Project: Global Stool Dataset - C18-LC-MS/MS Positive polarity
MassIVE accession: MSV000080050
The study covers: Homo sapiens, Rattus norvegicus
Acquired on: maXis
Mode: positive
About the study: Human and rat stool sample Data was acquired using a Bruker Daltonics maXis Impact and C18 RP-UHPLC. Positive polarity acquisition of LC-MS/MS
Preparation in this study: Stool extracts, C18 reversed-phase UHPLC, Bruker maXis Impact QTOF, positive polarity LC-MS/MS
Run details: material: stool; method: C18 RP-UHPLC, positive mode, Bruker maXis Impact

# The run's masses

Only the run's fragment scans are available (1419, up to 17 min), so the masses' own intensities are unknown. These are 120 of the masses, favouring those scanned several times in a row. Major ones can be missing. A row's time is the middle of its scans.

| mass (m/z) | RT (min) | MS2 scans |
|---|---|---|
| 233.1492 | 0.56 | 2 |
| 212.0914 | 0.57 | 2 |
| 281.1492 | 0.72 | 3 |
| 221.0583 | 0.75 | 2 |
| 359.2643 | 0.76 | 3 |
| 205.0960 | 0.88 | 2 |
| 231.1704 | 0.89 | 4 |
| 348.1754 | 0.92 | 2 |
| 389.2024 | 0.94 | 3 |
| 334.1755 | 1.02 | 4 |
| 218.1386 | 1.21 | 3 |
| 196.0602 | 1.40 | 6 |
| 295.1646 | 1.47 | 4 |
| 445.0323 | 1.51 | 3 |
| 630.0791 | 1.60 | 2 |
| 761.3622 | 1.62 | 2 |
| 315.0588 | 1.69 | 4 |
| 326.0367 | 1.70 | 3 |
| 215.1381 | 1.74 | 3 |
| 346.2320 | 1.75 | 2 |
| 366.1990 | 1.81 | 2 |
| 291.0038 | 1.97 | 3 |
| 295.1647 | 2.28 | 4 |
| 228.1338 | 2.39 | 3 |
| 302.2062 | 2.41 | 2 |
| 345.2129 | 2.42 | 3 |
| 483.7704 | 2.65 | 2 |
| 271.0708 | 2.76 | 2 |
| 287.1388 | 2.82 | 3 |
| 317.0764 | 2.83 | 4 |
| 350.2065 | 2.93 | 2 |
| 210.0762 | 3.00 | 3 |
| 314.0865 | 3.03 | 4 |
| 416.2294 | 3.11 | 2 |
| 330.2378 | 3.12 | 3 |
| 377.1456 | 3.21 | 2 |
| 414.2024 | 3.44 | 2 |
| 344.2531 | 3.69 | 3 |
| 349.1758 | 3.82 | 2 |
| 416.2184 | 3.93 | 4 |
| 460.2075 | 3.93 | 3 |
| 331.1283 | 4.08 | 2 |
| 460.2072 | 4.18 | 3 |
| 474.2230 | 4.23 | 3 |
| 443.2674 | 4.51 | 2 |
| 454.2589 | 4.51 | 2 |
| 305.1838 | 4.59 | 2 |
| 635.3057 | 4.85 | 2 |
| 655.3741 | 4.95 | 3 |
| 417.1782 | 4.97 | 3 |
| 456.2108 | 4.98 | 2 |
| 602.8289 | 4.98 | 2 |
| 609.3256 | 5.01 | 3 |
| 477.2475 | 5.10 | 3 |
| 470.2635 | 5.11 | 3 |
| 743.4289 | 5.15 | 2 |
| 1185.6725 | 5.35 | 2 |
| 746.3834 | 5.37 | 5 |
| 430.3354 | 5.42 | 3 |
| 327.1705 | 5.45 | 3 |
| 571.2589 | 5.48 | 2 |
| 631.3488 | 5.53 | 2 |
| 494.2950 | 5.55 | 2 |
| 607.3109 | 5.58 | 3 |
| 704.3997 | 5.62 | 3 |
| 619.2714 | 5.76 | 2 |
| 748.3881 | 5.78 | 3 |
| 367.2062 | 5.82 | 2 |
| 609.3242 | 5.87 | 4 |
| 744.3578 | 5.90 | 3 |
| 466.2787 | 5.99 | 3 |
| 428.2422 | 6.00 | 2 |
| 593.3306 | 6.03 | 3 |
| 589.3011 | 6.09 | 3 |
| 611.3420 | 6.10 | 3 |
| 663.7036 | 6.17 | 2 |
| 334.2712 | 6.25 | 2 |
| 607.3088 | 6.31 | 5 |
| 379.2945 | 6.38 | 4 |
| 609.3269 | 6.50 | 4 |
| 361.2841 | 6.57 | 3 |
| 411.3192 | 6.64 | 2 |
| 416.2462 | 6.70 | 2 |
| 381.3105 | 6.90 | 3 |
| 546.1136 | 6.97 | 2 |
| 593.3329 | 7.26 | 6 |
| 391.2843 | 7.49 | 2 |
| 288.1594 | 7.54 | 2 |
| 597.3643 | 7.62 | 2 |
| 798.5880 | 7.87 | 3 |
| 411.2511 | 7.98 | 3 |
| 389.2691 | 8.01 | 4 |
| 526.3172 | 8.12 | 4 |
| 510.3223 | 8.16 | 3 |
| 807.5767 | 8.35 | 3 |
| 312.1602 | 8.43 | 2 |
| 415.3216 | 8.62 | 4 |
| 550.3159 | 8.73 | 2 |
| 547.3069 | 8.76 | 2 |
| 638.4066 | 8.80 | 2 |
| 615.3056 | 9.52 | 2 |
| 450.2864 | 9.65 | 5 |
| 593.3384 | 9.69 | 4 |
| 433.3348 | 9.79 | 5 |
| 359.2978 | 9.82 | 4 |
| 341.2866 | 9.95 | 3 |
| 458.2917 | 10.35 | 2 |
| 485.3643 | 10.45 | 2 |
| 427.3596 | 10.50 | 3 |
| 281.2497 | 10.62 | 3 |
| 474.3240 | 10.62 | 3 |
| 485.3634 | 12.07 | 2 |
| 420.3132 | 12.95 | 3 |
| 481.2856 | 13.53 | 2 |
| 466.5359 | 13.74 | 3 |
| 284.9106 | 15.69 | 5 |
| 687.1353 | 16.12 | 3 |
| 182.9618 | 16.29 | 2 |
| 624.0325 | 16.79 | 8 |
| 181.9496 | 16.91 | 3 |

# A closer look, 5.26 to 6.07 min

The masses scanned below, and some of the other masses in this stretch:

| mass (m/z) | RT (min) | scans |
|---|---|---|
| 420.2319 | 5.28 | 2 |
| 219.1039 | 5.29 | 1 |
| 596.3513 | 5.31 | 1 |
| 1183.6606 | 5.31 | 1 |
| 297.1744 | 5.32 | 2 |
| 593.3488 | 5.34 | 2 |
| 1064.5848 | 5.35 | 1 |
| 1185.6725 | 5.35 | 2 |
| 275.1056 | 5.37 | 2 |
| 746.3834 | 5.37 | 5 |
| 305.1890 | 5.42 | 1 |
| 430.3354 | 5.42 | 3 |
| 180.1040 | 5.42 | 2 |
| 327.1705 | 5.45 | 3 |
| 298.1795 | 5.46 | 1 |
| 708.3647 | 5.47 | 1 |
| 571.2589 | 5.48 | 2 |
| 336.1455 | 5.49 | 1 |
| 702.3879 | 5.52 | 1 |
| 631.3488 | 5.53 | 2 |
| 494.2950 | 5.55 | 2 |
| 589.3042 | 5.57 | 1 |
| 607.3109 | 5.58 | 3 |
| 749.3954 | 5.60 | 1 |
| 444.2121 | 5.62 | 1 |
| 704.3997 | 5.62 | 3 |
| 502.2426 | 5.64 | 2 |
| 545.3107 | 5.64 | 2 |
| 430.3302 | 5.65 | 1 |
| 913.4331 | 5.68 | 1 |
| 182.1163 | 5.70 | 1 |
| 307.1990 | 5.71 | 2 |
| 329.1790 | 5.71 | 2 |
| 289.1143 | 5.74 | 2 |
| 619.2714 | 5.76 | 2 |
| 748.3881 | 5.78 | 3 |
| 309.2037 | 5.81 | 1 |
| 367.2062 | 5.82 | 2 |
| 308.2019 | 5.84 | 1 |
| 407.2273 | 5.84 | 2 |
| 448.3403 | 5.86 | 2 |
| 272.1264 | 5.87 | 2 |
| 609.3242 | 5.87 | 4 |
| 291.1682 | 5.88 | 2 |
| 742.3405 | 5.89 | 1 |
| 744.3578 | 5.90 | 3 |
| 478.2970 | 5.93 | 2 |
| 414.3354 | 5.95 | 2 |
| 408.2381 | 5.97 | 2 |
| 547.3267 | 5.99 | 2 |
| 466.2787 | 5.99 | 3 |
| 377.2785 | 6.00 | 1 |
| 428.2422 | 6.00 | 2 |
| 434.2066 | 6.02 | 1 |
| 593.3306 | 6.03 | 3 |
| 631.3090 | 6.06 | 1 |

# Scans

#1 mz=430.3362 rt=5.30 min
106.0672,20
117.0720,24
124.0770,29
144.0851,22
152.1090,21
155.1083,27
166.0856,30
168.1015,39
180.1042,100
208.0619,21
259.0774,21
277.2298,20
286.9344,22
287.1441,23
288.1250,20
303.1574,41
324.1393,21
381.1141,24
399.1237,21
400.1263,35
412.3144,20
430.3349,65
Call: Tentative composition C27H44NO3+. This scan alone may not settle the call. Much of the strong signal is not assigned to this ion.

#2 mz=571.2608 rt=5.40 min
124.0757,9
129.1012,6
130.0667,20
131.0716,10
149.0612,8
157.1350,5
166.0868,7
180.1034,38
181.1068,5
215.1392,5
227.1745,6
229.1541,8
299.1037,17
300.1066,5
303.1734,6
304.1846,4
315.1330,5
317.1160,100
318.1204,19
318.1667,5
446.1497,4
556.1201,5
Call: Tentative composition C32H35N4O6+. This scan alone may not settle the call. (p = 0.67).
Peaks:
124.0757 C7H10NO+
129.1012 C6H13N2O+
131.0716 C6H11O3+
149.0612 C9H9O2+
157.1350 C8H17N2O+
166.0868 C9H12NO2+
180.1034 C10H14NO2+
215.1392 C10H19N2O3+
227.1745 C12H23N2O2+
229.1541 C11H21N2O3+
303.1734 C22H23O+
315.1330 C17H19N2O4+

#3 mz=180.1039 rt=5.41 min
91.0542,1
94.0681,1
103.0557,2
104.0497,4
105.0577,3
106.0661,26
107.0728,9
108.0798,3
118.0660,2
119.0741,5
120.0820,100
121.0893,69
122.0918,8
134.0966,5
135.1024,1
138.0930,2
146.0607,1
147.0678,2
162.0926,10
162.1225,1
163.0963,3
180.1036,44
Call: Tentative composition C10H14NO2+. This scan alone may not settle the call. (p = 0.67).
Peaks:
106.0661 C7H8N+ (C3H6O2 lost)
120.0820 C8H10N+ (C2H4O2 lost)
134.0966 C9H12N+ (CH2O2 lost)
162.0926 C10H12NO+ (H2O lost)

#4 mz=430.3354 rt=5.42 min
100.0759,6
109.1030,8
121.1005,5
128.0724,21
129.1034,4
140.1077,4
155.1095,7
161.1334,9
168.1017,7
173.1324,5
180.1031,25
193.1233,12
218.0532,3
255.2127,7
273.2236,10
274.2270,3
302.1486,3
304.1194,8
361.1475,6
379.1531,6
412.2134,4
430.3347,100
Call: Tentative composition C27H44NO3+. This scan alone may not settle the call.

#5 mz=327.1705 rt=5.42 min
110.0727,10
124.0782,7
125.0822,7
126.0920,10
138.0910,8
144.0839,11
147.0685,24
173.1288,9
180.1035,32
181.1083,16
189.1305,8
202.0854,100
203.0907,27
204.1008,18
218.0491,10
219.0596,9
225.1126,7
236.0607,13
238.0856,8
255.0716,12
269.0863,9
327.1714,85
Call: Tentative composition C19H23N2O3+. (p = 0.57).
Peaks:
126.0920 C7H12NO+
138.0910 C8H12NO+ (C11H11NO2 lost)
173.1288 C8H17N2O2+ (C11H6O lost)
180.1035 C10H14NO2+ (C9H9NO lost)
202.0854 C12H12NO2+ (C7H11NO lost)
204.1008 C12H14NO2+ (C7H9NO lost)
238.0856 C15H12NO2+ (C4H11NO lost)
327.1714 precursor

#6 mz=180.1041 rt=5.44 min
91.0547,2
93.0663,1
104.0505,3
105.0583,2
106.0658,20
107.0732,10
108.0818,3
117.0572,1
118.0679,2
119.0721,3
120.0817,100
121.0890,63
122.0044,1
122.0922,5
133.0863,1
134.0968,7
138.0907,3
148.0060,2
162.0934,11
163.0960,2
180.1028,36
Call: Tentative composition C10H14NO2+. This scan alone may not settle the call. (p = 0.60).
Peaks:
106.0658 C7H8N+ (C3H6O2 lost)
120.0817 C8H10N+ (C2H4O2 lost)
134.0968 C9H12N+ (CH2O2 lost)
180.1028 precursor

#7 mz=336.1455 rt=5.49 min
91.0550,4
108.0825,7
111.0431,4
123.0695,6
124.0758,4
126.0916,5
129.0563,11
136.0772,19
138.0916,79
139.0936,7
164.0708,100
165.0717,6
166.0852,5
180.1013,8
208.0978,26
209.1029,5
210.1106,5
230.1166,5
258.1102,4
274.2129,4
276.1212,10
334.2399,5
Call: The ion is C17H22NO6+. (p = 0.94).
Peaks:
124.0758 C7H10NO+
126.0916 C7H12NO+
136.0772 C8H10NO+
138.0916 C8H12NO+ (C9H10O5 lost)
164.0708 C9H10NO2+ (C8H12O4 lost)
166.0852 C9H12NO2+ (C8H10O4 lost)
180.1013 C10H14NO2+ (C7H8O4 lost)
208.0978 C11H14NO3+ (C6H8O3 lost)
210.1106 C11H16NO3+ (C6H6O3 lost)
230.1166 C14H16NO2+ (C3H6O4 lost)
276.1212 C15H18NO4+ (C2H4O2 lost)

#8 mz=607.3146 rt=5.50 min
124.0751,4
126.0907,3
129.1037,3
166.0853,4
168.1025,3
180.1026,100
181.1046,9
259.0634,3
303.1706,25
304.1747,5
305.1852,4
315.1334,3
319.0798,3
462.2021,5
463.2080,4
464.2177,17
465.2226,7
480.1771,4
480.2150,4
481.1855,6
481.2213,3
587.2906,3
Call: C33H43N4O7+; most likely C33H42N4O7 as [M+H]+. No structure assigned. (p = 0.83). Class: Tetrapyrroles and derivatives. This scan alone may not settle the call.
Peaks:
180.1026 C10H14NO2+

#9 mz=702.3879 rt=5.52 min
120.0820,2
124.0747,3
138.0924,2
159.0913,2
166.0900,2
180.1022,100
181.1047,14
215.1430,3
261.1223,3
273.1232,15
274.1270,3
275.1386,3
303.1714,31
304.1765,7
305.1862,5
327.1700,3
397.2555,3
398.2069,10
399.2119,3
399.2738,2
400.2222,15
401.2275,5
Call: Formula candidates: C35H60NO11S+ 0.15; C38H56NO11+ 0.15.

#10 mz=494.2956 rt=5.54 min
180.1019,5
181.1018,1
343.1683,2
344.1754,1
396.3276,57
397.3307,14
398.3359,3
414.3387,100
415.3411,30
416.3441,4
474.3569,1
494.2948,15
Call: C27H44NO5S+; most likely C27H43NO5S as [M+H]+. No structure assigned. (p = 0.81).
Peaks:
180.1019 C10H14NO2+
396.3276 C27H42NO+ (H2O4S lost)
414.3387 C27H44NO2+ (SO3 lost)
494.2948 precursor

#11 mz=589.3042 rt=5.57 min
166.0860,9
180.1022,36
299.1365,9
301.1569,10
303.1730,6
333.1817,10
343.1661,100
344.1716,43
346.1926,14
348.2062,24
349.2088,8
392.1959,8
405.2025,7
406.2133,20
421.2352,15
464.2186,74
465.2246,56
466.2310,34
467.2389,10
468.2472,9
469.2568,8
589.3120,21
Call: C33H41N4O6+; most likely C33H40N4O6 as [M+H]+. No structure assigned. (p = 0.96).
Ranked candidates for C33H40N4O6 [M+H]+:
C=CC1=C(C)C(CC2=NC(=Cc3[nH]c(CC4NC(=O)C(C)=C4CC)c(C)c3CCC(=O)O)C(CCC(=O)O)=C2C)NC1=O 0.30
other 0.70
Peaks:
166.0860 C9H12NO2+
180.1022 C10H14NO2+
348.2062 C22H26N3O+
465.2246 C28H33O6+ (C5H8N4 lost)

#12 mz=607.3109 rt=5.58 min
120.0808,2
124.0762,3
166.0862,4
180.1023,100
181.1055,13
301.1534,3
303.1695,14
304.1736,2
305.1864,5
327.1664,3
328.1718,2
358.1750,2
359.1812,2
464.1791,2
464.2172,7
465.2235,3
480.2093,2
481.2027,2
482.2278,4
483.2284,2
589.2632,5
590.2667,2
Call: C33H43N4O7+; most likely C33H42N4O7 as [M+H]+. No structure assigned. (p = 0.84). Class: Tetrapyrroles and derivatives.
Peaks:
180.1023 C10H14NO2+
303.1695 C17H23N2O3+

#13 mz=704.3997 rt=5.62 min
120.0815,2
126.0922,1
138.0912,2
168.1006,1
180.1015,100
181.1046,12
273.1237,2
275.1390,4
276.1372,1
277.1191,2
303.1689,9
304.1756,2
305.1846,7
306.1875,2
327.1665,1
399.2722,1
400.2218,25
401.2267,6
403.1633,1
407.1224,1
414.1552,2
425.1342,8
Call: Formula candidates: C38H58NO11+ 0.12.

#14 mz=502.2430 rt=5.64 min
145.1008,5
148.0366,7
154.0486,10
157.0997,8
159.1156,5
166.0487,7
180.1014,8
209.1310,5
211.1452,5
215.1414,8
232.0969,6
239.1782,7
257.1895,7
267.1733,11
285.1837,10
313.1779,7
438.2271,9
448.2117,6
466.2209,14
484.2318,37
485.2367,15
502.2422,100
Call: Tentative composition C27H36NO8+. (p = 0.55).
Peaks:
145.1008 C11H13+
154.0486 C7H8NO3+
157.0997 C12H13+
159.1156 C12H15+
166.0487 C8H8NO3+
180.1014 C10H14NO2+
209.1310 C16H17+
211.1452 C16H19+
215.1414 C15H19O+
232.0969 C13H14NO3+
239.1782 C18H23+
257.1895 C18H25O+
267.1733 C19H23O+
285.1837 C19H25O2+
313.1779 C20H25O3+ (C7H11NO5 lost)
438.2271 C26H32NO5+ (CH2O2 + H2O lost)
448.2117 C27H30NO5+ (3 H2O lost)
466.2209 C27H32NO6+ (2 H2O lost)
484.2318 C27H34NO7+ (H2O lost)
502.2422 precursor

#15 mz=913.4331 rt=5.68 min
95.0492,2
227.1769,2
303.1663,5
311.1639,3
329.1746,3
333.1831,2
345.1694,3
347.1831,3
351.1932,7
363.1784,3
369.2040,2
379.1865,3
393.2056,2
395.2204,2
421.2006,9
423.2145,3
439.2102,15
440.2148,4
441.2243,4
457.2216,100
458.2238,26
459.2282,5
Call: The ion is C52H65O14+. (p = 0.96).
Peaks:
351.1932 C23H27O3+
421.2006 C26H29O5+
439.2102 C26H31O6+

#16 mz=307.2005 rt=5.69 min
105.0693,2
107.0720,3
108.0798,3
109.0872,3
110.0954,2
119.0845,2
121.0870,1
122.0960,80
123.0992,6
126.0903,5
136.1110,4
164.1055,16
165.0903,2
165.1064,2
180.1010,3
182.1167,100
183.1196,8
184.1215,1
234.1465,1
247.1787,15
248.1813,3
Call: Tentative composition C17H27N2O3+. (p = 0.51).
Peaks:
122.0960 C8H12N+ (C9H15NO3 lost)
126.0903 C7H12NO+ (C10H15NO2 lost)
136.1110 C9H14N+ (C8H13NO3 lost)
164.1055 C10H14NO+ (C7H13NO2 lost)
182.1167 C10H16NO2+ (C7H11NO lost)
247.1787 C15H23N2O+ (C2H4O2 lost)

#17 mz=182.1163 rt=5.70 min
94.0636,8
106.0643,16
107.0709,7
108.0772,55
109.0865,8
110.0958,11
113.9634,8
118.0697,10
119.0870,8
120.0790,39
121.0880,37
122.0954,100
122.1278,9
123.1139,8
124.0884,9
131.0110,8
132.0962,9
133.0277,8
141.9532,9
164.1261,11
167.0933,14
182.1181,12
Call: The ion is C10H16NO2+. (p = 0.97).
Peaks:
94.0636 C6H8N+ (C4H8O2 lost)
106.0643 C7H8N+ (C3H8O2 lost)
110.0958 C7H12N+ (C3H4O2 lost)
119.0870 C9H11+ (CH5NO2 lost)
120.0790 C8H10N+ (C2H6O2 lost)
122.0954 C8H12N+ (C2H4O2 lost)

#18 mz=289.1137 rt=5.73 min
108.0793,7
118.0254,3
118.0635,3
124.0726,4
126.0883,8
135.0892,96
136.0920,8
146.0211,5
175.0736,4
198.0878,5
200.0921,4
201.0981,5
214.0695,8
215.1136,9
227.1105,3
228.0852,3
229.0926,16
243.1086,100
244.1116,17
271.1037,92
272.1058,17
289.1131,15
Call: Mass differences fit H2O to 271.1037, CH2O2 to 243.1086, C2H4O2 to 229.0926.

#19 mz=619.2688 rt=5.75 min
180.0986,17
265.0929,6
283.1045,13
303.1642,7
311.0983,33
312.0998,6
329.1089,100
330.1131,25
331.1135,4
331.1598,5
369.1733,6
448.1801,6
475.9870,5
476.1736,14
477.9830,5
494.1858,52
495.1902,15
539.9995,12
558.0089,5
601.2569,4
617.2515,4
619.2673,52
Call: C33H39N4O8+; most likely C33H38N4O8 as [M+H]+. No structure assigned. (p = 0.92).
Peaks:
303.1642 C12H23N4O5+
331.1598 C13H23N4O6+
476.1736 C27H26NO7+ (C6H13N3O lost)
494.1858 C26H28N3O7+ (C7H11NO lost)
601.2569 C33H37N4O7+ (H2O lost)
619.2673 precursor

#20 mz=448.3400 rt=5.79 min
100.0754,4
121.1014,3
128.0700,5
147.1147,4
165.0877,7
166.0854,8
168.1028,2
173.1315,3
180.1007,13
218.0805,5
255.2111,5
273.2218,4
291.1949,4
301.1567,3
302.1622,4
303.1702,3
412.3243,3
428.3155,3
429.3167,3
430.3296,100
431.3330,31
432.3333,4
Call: The ion is C27H46NO4+. (p = 1.00). Class: Steroids and steroid derivatives.
Peaks:
100.0754 C5H10NO+
128.0700 C6H10NO2+
166.0854 C9H12NO2+
180.1007 C10H14NO2+
218.0805 C12H12NO3+
255.2111 C19H27+ (C8H19NO4 lost)
430.3296 C27H44NO3+ (H2O lost)

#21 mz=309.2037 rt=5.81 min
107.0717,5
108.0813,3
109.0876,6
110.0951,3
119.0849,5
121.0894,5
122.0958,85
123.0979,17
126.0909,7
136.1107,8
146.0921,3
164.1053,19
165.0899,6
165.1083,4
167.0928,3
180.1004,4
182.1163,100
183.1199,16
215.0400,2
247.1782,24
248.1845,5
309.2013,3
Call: Unassigned.

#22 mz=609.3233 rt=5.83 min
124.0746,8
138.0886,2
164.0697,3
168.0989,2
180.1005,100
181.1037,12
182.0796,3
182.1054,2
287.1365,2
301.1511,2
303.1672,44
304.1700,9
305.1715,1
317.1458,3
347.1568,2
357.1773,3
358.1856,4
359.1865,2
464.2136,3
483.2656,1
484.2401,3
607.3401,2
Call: C33H45N4O7+; most likely C33H44N4O7 as [M+H]+. No structure assigned. (p = 0.86).
Peaks:
124.0746 C7H10NO+
180.1005 C10H14NO2+
358.1856 C17H28NO7+

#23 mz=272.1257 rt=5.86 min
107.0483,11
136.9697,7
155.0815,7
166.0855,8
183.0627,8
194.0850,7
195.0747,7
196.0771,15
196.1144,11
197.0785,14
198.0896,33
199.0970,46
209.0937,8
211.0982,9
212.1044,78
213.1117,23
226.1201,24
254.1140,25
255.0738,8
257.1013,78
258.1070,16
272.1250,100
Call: C16H18NO3+; most likely C16H17NO3 as [M+H]+. No structure assigned. (p = 0.92).
Peaks:
107.0483 C7H7O+ (C9H11NO2 lost)
166.0855 C9H12NO2+ (C7H6O lost)
196.0771 C13H10NO+ (C3H8O2 lost)
198.0896 C13H12NO+ (C3H6O2 lost)
209.0937 C15H13O+ (CH5NO2 lost)
212.1044 C14H14NO+ (C2H4O2 lost)
226.1201 C15H16NO+ (CH2O2 lost)
254.1140 C16H16NO2+ (H2O lost)
272.1250 precursor

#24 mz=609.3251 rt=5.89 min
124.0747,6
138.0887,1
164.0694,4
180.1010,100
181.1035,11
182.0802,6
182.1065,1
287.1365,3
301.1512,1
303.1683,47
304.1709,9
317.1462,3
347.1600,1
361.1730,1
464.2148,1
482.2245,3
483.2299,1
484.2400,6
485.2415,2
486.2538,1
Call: C33H45N4O7+; most likely C33H44N4O7 as [M+H]+. No structure assigned. (p = 0.87). Class: Tetrapyrroles and derivatives.
Peaks:
124.0747 C7H10NO+
180.1010 C10H14NO2+
182.0802 C9H12NO3+
484.2400 C26H34N3O6+ (C7H11NO lost)

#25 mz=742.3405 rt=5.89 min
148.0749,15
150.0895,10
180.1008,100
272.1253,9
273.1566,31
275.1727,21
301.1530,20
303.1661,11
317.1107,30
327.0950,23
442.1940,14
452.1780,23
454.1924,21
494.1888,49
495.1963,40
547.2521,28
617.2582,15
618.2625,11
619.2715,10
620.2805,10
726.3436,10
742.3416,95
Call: Formula candidates: C46H48NO8+ 0.41; C39H52NO13+ 0.32; C34H52N3O15+ 0.19.

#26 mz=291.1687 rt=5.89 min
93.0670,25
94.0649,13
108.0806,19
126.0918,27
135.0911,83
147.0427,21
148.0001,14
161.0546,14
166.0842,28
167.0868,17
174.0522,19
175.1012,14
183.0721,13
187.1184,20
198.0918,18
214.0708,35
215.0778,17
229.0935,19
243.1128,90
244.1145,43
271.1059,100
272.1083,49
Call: Tentative composition C16H23N2O3+. This scan alone may not settle the call. Much of the strong signal is not assigned to this ion.

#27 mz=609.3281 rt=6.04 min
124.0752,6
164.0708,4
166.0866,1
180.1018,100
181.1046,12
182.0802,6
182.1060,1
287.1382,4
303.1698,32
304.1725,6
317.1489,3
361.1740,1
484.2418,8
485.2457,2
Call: C33H45N4O7+; most likely C33H44N4O7 as [M+H]+. No structure assigned. (p = 0.87).
Peaks:
124.0752 C7H10NO+
180.1018 C10H14NO2+
182.0802 C9H12NO3+
287.1382 C16H19N2O3+
303.1698 C17H23N2O3+

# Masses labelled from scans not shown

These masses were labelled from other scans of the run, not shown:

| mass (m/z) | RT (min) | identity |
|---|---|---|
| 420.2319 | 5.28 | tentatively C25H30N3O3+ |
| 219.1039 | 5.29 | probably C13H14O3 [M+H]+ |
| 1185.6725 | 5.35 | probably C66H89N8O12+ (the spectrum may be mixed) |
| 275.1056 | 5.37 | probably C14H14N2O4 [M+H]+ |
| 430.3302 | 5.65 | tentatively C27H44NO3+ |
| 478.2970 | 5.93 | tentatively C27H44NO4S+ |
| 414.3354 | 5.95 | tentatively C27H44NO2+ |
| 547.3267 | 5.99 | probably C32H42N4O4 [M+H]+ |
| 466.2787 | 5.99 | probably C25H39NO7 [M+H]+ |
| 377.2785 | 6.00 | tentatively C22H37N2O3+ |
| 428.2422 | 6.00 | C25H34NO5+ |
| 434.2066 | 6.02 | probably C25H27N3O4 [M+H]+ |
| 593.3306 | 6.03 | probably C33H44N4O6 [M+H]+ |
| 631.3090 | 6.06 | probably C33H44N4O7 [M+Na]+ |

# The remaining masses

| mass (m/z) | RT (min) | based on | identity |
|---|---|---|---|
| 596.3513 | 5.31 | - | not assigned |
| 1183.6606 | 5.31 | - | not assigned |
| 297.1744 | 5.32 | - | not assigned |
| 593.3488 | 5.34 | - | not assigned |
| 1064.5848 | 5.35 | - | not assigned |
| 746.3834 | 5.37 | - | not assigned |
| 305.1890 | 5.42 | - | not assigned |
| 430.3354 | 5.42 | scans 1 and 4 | tentatively C27H44NO3+ (the spectrum may be mixed) |
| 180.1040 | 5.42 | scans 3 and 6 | tentatively C10H14NO2+ |
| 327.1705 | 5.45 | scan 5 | tentatively C19H23N2O3+ |
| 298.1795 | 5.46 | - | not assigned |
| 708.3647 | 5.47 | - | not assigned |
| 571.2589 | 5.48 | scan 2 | tentatively C32H35N4O6+ |
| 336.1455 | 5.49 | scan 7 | C17H22NO6+ |
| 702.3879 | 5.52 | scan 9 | not assigned |
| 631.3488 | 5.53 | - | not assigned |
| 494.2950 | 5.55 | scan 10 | probably C27H43NO5S [M+H]+ |
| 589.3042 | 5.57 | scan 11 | probably C33H40N4O6 [M+H]+ |
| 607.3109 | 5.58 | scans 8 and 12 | probably C33H42N4O7 [M+H]+ |
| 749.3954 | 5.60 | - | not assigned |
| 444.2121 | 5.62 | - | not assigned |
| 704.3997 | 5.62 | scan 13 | not assigned |
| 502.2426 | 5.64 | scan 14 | tentatively C27H36NO8+ |
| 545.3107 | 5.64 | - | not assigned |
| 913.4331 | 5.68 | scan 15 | C52H65O14+ |
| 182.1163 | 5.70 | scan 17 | C10H16NO2+ |
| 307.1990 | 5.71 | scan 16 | tentatively C17H27N2O3+ |
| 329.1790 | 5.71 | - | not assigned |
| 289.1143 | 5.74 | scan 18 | not assigned |
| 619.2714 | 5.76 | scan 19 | probably C33H38N4O8 [M+H]+ |
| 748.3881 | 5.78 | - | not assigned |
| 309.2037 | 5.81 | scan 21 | not assigned |
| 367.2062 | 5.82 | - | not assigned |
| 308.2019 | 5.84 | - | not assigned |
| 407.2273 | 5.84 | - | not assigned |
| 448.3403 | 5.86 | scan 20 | C27H46NO4+ |
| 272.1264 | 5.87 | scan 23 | probably C16H17NO3 [M+H]+ |
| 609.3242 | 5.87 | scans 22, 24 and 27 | probably C33H44N4O7 [M+H]+ |
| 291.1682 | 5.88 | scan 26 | tentatively C16H23N2O3+ (the spectrum may be mixed) |
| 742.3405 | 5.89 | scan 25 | not assigned |
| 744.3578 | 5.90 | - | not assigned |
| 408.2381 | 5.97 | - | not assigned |